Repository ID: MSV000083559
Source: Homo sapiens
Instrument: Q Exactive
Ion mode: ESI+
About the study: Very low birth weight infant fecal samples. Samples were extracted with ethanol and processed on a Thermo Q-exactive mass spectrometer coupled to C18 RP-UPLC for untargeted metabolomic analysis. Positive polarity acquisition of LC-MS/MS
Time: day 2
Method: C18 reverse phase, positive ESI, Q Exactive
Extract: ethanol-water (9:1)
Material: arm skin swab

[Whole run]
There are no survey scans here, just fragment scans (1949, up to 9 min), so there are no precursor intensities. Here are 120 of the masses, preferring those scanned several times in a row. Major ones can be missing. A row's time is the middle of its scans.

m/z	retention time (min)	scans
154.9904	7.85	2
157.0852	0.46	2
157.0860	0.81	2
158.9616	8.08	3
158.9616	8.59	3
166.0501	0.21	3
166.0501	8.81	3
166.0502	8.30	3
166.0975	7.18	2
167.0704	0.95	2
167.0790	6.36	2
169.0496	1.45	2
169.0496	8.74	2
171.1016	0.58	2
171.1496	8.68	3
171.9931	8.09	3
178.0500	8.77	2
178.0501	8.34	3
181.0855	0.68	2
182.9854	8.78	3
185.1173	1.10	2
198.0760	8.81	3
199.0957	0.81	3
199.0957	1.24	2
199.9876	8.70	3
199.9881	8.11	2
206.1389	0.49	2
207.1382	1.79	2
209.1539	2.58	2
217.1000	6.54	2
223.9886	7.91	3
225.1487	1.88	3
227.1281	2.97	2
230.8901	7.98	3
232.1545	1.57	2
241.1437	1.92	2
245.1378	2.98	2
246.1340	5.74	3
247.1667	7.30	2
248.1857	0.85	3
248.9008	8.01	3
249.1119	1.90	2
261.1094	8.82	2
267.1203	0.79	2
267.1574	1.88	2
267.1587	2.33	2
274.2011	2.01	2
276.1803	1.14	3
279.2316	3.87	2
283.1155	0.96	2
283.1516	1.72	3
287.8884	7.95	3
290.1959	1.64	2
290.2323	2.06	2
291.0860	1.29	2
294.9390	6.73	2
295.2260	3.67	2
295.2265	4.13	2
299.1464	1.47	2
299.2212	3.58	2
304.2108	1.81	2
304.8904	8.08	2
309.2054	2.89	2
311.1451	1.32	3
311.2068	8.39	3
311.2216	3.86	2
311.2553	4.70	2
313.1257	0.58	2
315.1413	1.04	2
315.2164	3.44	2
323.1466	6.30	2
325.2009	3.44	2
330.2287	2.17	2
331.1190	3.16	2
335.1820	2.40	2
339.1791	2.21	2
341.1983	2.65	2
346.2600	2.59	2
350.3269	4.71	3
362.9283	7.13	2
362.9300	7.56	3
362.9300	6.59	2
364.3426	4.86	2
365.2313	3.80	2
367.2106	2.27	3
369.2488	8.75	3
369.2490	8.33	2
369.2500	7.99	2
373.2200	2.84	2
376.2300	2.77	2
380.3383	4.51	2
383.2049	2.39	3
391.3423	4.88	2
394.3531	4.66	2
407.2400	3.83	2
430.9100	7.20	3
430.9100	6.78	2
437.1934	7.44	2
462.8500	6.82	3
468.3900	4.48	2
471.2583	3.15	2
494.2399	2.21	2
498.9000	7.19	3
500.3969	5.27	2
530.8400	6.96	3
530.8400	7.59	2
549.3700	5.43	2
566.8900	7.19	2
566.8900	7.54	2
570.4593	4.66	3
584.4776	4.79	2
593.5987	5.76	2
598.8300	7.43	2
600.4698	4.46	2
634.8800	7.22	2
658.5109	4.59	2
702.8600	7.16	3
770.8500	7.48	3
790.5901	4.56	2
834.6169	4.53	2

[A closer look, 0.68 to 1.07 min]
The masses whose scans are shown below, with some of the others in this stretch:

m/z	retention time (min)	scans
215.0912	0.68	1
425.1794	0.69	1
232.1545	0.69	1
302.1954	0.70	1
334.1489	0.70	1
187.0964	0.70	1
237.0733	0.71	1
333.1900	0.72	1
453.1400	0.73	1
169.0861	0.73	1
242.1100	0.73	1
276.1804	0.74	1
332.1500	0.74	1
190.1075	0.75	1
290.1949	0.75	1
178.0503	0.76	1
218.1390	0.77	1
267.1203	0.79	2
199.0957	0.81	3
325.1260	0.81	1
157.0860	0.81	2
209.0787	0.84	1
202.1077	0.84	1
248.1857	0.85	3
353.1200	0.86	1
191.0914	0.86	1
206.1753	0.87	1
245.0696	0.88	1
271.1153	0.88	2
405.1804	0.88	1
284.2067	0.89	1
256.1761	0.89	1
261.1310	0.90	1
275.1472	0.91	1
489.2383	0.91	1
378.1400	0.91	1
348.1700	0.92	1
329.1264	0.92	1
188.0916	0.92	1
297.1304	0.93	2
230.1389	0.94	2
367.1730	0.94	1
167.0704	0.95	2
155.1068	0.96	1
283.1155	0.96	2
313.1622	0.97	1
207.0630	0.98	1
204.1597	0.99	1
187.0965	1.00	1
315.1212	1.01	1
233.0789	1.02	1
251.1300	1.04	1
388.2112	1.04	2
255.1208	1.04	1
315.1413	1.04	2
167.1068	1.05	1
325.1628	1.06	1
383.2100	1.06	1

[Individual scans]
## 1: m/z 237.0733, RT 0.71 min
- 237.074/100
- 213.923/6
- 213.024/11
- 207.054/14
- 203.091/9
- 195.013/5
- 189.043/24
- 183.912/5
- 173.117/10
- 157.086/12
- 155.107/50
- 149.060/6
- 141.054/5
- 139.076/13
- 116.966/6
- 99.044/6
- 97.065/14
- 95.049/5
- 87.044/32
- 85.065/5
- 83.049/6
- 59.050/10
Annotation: Ion formula probably C10H14NaO5+. A better scan would help confirm this.

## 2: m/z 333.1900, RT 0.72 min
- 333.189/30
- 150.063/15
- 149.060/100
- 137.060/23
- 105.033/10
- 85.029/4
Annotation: Ranked ion formulas (unconfirmed): C16H29O7+ 0.63. The first would be C16H28O7 as [M+H]+. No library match.

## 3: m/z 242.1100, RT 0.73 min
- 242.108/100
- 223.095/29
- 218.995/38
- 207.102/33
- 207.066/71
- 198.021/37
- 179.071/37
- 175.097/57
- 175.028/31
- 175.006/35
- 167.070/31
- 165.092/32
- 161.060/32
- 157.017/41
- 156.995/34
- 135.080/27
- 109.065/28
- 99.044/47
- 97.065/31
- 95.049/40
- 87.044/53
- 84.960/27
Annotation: Fragments with one fitting formula: 87.044 C4H7O2+. No formula scored well. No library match.

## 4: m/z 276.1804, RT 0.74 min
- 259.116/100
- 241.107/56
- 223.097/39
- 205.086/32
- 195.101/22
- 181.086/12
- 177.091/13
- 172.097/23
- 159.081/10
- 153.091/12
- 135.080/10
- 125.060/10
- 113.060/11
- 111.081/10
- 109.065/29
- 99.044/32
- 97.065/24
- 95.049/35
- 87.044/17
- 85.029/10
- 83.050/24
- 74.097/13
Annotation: Ion formula probably C13H26NO5+. This ion alone may not settle the call.

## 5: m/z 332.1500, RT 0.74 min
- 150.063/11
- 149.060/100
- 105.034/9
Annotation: [M+NH4]+ of C18H18O5; best candidate, uncertain: Diethylene glycol dibenzoate, O=C(OCCOCCOC(=O)c1ccccc1)c1ccccc1. Likely class: Benzene and substituted derivatives.
Structure candidates for C18H18O5 [M+NH4]+, most likely first:
  Diethylene glycol dibenzoate, O=C(OCCOCCOC(=O)c1ccccc1)c1ccccc1: 0.70
  other: 0.30

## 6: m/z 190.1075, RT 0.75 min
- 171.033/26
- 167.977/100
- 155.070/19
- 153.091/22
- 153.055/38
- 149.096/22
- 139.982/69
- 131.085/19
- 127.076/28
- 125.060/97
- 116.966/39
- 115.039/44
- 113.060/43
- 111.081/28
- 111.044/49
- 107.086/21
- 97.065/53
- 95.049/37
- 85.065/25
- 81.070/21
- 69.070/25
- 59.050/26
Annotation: Precursor loses H2O + NH3 to 155.070. Likely formula C8H12O4 ([M+NH4]+, ion C8H16NO4+).

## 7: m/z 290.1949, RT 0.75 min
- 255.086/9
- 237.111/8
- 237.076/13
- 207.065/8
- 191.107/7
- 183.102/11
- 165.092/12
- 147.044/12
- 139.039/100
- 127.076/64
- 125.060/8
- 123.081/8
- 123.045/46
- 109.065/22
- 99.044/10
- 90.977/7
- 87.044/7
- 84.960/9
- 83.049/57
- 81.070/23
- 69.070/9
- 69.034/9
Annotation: Ion formula probably C14H28NO5+. A better scan would help confirm this.

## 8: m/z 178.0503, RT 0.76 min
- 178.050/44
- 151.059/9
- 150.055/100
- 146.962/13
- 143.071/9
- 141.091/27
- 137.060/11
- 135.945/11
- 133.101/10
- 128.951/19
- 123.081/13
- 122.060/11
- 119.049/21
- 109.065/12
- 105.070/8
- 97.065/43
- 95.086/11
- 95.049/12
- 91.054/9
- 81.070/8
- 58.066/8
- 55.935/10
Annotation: Precursor loses CO to 150.055. Likely formula C9H7NO3 ([M+H]+, ion C9H8NO3+).

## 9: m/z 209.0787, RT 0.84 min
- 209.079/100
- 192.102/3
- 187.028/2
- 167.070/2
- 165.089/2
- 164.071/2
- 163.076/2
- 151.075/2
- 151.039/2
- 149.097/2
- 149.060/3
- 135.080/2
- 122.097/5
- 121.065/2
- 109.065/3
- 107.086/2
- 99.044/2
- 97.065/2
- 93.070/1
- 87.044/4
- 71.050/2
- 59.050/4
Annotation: Precursor loses CO2 to 165.089. Likely formula C9H14O4 ([M+Na]+, ion C9H14NaO4+). This ion alone may not settle the call.

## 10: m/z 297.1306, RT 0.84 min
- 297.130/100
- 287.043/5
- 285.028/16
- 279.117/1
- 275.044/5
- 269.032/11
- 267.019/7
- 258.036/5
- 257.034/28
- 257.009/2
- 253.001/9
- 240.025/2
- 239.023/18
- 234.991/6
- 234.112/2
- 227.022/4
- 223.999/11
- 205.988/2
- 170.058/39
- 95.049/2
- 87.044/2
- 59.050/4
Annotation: Ion formula probably C13H22NaO6+. This ion alone may not settle the call.

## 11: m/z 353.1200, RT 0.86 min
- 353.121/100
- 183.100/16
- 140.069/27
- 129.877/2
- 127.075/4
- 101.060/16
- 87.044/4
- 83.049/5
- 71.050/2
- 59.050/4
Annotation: Likely formula C15H22O8 ([M+Na]+, ion C15H22NaO8+). A better scan would help confirm this.

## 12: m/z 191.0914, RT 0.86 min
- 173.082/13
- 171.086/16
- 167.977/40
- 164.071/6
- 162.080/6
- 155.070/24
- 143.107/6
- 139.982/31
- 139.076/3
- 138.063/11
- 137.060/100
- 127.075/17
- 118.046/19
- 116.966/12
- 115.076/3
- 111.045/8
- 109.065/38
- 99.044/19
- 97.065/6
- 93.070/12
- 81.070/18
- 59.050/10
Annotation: Likely formula C8H14O5 ([M+H]+, ion C8H15O5+).

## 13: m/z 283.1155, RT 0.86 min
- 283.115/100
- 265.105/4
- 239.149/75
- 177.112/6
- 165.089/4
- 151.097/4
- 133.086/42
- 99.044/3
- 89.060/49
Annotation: Ion formula probably C12H20NaO6+.

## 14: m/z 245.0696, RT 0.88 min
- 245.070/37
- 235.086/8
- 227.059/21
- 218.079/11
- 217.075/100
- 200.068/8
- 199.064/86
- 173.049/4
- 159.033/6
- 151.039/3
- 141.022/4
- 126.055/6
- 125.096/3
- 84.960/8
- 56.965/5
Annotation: Reads as metal adduct ion.

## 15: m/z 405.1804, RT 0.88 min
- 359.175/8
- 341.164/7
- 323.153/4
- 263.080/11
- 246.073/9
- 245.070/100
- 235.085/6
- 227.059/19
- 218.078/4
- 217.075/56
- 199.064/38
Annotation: Ranked ion formulas (unconfirmed): C16H29N4O6S+ 0.15. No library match.

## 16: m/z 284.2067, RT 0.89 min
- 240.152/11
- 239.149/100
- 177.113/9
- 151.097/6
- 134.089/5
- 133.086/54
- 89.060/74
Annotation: Precursor loses C2H7N to 239.149. [M+NH4]+ of C12H26O6; best candidate, uncertain: 3,6,9,12,15-Pentaoxaheptadecan-1-ol, CCOCCOCCOCCOCCOCCO. Likely class: Organooxygen compounds.
Structure candidates for C12H26O6 [M+NH4]+, most likely first:
  3,6,9,12,15-Pentaoxaheptadecan-1-ol, CCOCCOCCOCCOCCOCCO: 0.55
  other: 0.45

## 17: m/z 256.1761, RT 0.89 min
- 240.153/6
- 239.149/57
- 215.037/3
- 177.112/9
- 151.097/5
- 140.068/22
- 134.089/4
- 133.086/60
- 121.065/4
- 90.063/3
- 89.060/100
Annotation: Precursor loses NH3 to 239.149. [M+NH4]+ of C10H22O6, probably pentaethylene glycol, OCCOCCOCCOCCOCCO. Likely class: Organooxygen compounds.
Structure candidates for C10H22O6 [M+NH4]+, most likely first:
  pentaethylene glycol, OCCOCCOCCOCCOCCO: 0.89
  other: 0.11

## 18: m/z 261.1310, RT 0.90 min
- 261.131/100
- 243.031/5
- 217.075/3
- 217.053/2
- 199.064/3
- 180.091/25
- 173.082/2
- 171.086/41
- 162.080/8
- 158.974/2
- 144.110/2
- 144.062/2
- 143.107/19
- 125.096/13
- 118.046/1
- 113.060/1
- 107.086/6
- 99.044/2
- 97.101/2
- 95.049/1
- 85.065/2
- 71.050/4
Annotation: Appears at about the same time as scan 17, and the two masses fit one molecule, C10H22O6, as [M+NH4]+ there and [M+Na]+ here. The ion is then C10H22NaO6+.

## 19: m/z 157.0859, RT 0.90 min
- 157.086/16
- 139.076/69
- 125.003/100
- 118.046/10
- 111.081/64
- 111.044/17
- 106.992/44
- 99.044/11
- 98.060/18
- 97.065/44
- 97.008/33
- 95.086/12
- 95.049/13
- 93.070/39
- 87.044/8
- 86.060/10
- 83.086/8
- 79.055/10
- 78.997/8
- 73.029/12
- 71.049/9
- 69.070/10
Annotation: Precursor loses H2O to 139.076, CH2O2 to 111.081, C2H4O2 to 97.065, CH2O2 + H2O to 93.070. Likely formula C8H12O3 ([M+H]+, ion C8H13O3+).
Structure candidates for C8H12O3 [M+H]+, most likely first:
  6-(2-oxopropyl)oxan-2-one, CC(=O)CC1CCCC(=O)O1: 0.13
  5-butanoyloxolan-2-one, CCCC(=O)C1CCC(=O)O1: 0.08
  3-(3-oxobutyl)oxolan-2-one, CC(=O)CCC1CCOC1=O: 0.04
  other: 0.75

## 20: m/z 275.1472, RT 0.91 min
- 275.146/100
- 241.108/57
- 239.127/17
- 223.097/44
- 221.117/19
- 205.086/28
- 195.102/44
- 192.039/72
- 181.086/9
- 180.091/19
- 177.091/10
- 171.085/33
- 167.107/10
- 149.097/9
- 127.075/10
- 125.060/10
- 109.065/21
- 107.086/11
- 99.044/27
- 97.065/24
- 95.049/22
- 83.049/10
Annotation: Precursor loses 2 H2O to 239.127, 3 H2O to 221.117. Ion formula probably C11H24NaO6+. This ion alone may not settle the call.

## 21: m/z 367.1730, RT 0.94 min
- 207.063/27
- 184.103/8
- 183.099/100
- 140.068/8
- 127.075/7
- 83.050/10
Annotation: No formula scored well. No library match.

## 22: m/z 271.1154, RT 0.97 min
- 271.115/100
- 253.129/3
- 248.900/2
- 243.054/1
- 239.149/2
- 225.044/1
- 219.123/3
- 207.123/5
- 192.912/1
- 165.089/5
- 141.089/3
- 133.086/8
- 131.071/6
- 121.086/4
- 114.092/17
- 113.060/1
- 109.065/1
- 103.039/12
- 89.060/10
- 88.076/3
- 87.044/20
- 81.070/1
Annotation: Likely formula C11H20O6 ([M+Na]+, ion C11H20NaO6+). A better scan would help confirm this.

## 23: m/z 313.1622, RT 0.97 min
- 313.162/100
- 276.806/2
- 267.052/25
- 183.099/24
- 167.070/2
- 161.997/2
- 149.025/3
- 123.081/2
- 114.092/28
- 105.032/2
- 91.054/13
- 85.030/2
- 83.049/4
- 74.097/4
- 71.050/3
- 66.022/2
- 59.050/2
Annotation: The ion is C14H26NaO6+. A better scan would help confirm this.

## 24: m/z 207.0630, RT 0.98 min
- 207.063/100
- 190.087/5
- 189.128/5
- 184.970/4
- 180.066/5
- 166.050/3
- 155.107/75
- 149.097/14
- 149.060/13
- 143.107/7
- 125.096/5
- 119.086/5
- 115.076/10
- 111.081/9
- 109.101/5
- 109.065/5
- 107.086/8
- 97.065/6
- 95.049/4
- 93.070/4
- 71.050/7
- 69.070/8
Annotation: Ion formula probably C9H12NaO4+.

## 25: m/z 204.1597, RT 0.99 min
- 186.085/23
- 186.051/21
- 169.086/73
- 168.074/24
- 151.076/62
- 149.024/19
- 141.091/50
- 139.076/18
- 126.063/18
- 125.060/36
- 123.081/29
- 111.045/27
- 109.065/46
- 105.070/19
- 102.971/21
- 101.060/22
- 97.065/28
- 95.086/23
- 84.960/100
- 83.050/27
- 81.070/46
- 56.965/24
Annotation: Likely formula C10H18O3 ([M+NH4]+, ion C10H22NO3+). Some main peaks are unassigned, so the spectrum may be mixed.

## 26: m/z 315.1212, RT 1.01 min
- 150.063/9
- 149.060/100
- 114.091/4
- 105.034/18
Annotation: [M+H]+ of C18H18O5, probably Diethylene glycol dibenzoate, O=C(OCCOCCOC(=O)c1ccccc1)c1ccccc1.
Structure candidates for C18H18O5 [M+H]+, most likely first:
  Diethylene glycol dibenzoate, O=C(OCCOCCOC(=O)c1ccccc1)c1ccccc1: 0.84
  other: 0.16

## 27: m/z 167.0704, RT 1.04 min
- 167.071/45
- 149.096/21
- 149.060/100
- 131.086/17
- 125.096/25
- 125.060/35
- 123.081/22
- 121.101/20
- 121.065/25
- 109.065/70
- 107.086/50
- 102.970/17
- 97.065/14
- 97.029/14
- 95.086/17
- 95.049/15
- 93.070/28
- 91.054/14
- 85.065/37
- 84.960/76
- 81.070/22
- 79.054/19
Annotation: Precursor loses H2O to 149.060, C2H2O to 125.060, CH2O2 to 121.065, C2H2O3 to 93.070. Likely formula C9H10O3 ([M+H]+, ion C9H11O3+).
Structure candidates for C9H10O3 [M+H]+, most likely first:
  3-phenyllactic acid, O=C(O)C(O)Cc1ccccc1: 0.06
  3-[5-(hydroxymethyl)furan-2-yl]-2-methylprop-2-enal, CC(C=O)=Cc1ccc(CO)o1: 0.04
  other: 0.90

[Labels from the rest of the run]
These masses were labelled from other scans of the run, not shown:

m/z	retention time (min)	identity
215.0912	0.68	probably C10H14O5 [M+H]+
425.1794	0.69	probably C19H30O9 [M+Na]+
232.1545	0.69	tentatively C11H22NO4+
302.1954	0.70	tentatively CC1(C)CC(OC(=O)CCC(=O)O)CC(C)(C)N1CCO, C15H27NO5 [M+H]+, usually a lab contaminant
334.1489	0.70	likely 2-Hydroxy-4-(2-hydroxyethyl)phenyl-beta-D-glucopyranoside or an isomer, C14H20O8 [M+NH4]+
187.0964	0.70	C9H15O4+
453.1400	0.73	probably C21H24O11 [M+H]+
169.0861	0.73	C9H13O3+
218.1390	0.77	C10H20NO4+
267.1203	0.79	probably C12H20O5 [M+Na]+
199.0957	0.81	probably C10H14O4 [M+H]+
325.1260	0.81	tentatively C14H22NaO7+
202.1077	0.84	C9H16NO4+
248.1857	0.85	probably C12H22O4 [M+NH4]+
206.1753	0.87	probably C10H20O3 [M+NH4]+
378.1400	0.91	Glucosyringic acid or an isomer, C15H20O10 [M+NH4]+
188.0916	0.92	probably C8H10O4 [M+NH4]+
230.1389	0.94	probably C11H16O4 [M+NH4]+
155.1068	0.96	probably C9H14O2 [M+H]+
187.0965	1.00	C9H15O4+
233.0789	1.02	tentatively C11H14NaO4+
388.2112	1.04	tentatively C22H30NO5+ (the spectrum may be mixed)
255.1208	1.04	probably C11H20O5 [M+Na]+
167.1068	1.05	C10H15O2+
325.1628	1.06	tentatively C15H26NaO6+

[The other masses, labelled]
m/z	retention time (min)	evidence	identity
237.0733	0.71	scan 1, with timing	probably [M+Na]+ of the molecule that gives 215.0912 (C10H14O5)
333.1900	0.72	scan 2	no label
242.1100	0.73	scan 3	no label
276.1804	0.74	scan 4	tentatively C13H26NO5+
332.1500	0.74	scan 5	tentatively Diethylene glycol dibenzoate, C18H18O5 [M+NH4]+, usually a lab contaminant
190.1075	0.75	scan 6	probably C8H12O4 [M+NH4]+
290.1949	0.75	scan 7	tentatively C14H28NO5+
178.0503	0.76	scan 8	probably C9H7NO3 [M+H]+
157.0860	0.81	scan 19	probably C8H12O3 [M+H]+
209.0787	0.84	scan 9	probably C9H14O4 [M+Na]+
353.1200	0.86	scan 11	probably C15H22O8 [M+Na]+
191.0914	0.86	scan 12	probably C8H14O5 [M+H]+
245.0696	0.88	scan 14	probably a metal adduct ion
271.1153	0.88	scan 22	probably C11H20O6 [M+Na]+
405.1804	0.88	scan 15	no label
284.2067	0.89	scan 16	tentatively 3,6,9,12,15-Pentaoxaheptadecan-1-ol, C12H26O6 [M+NH4]+, usually a lab contaminant
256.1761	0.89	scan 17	likely pentaethylene glycol, C10H22O6 [M+NH4]+, usually a lab contaminant
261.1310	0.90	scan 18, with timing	probably [M+Na]+ of the molecule that gives 256.1761 (likely pentaethylene glycol), usually a lab contaminant
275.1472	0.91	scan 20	tentatively C11H24NaO6+
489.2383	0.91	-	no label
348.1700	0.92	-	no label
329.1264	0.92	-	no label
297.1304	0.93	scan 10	tentatively C13H22NaO6+
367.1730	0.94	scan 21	no label
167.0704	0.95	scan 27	probably C9H10O3 [M+H]+
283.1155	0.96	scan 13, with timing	tentatively C12H20NaO6+, though it may just be [M+2Na-H]+ of the molecule that gives 256.1761 (likely pentaethylene glycol), usually a lab contaminant
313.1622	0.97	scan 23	probably C14H26NaO6+
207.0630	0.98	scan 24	tentatively C9H12NaO4+
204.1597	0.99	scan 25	probably C10H18O3 [M+NH4]+ (the spectrum may be mixed)
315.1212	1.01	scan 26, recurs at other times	likely Diethylene glycol dibenzoate, C18H18O5 [M+H]+, usually a lab contaminant (perhaps background, or a peak's tail)
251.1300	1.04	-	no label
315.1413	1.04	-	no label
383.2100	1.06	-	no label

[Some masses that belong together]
- At 0.68 min, 2 masses probably come from one molecule, C10H14O5: 215.0912 [M+H]+ and 237.0733 [M+Na]+.
- At 0.89 min, 2 masses probably come from one molecule, likely pentaethylene glycol (C10H22O6), usually a lab contaminant: 256.1761 [M+NH4]+ and 261.1310 [M+Na]+.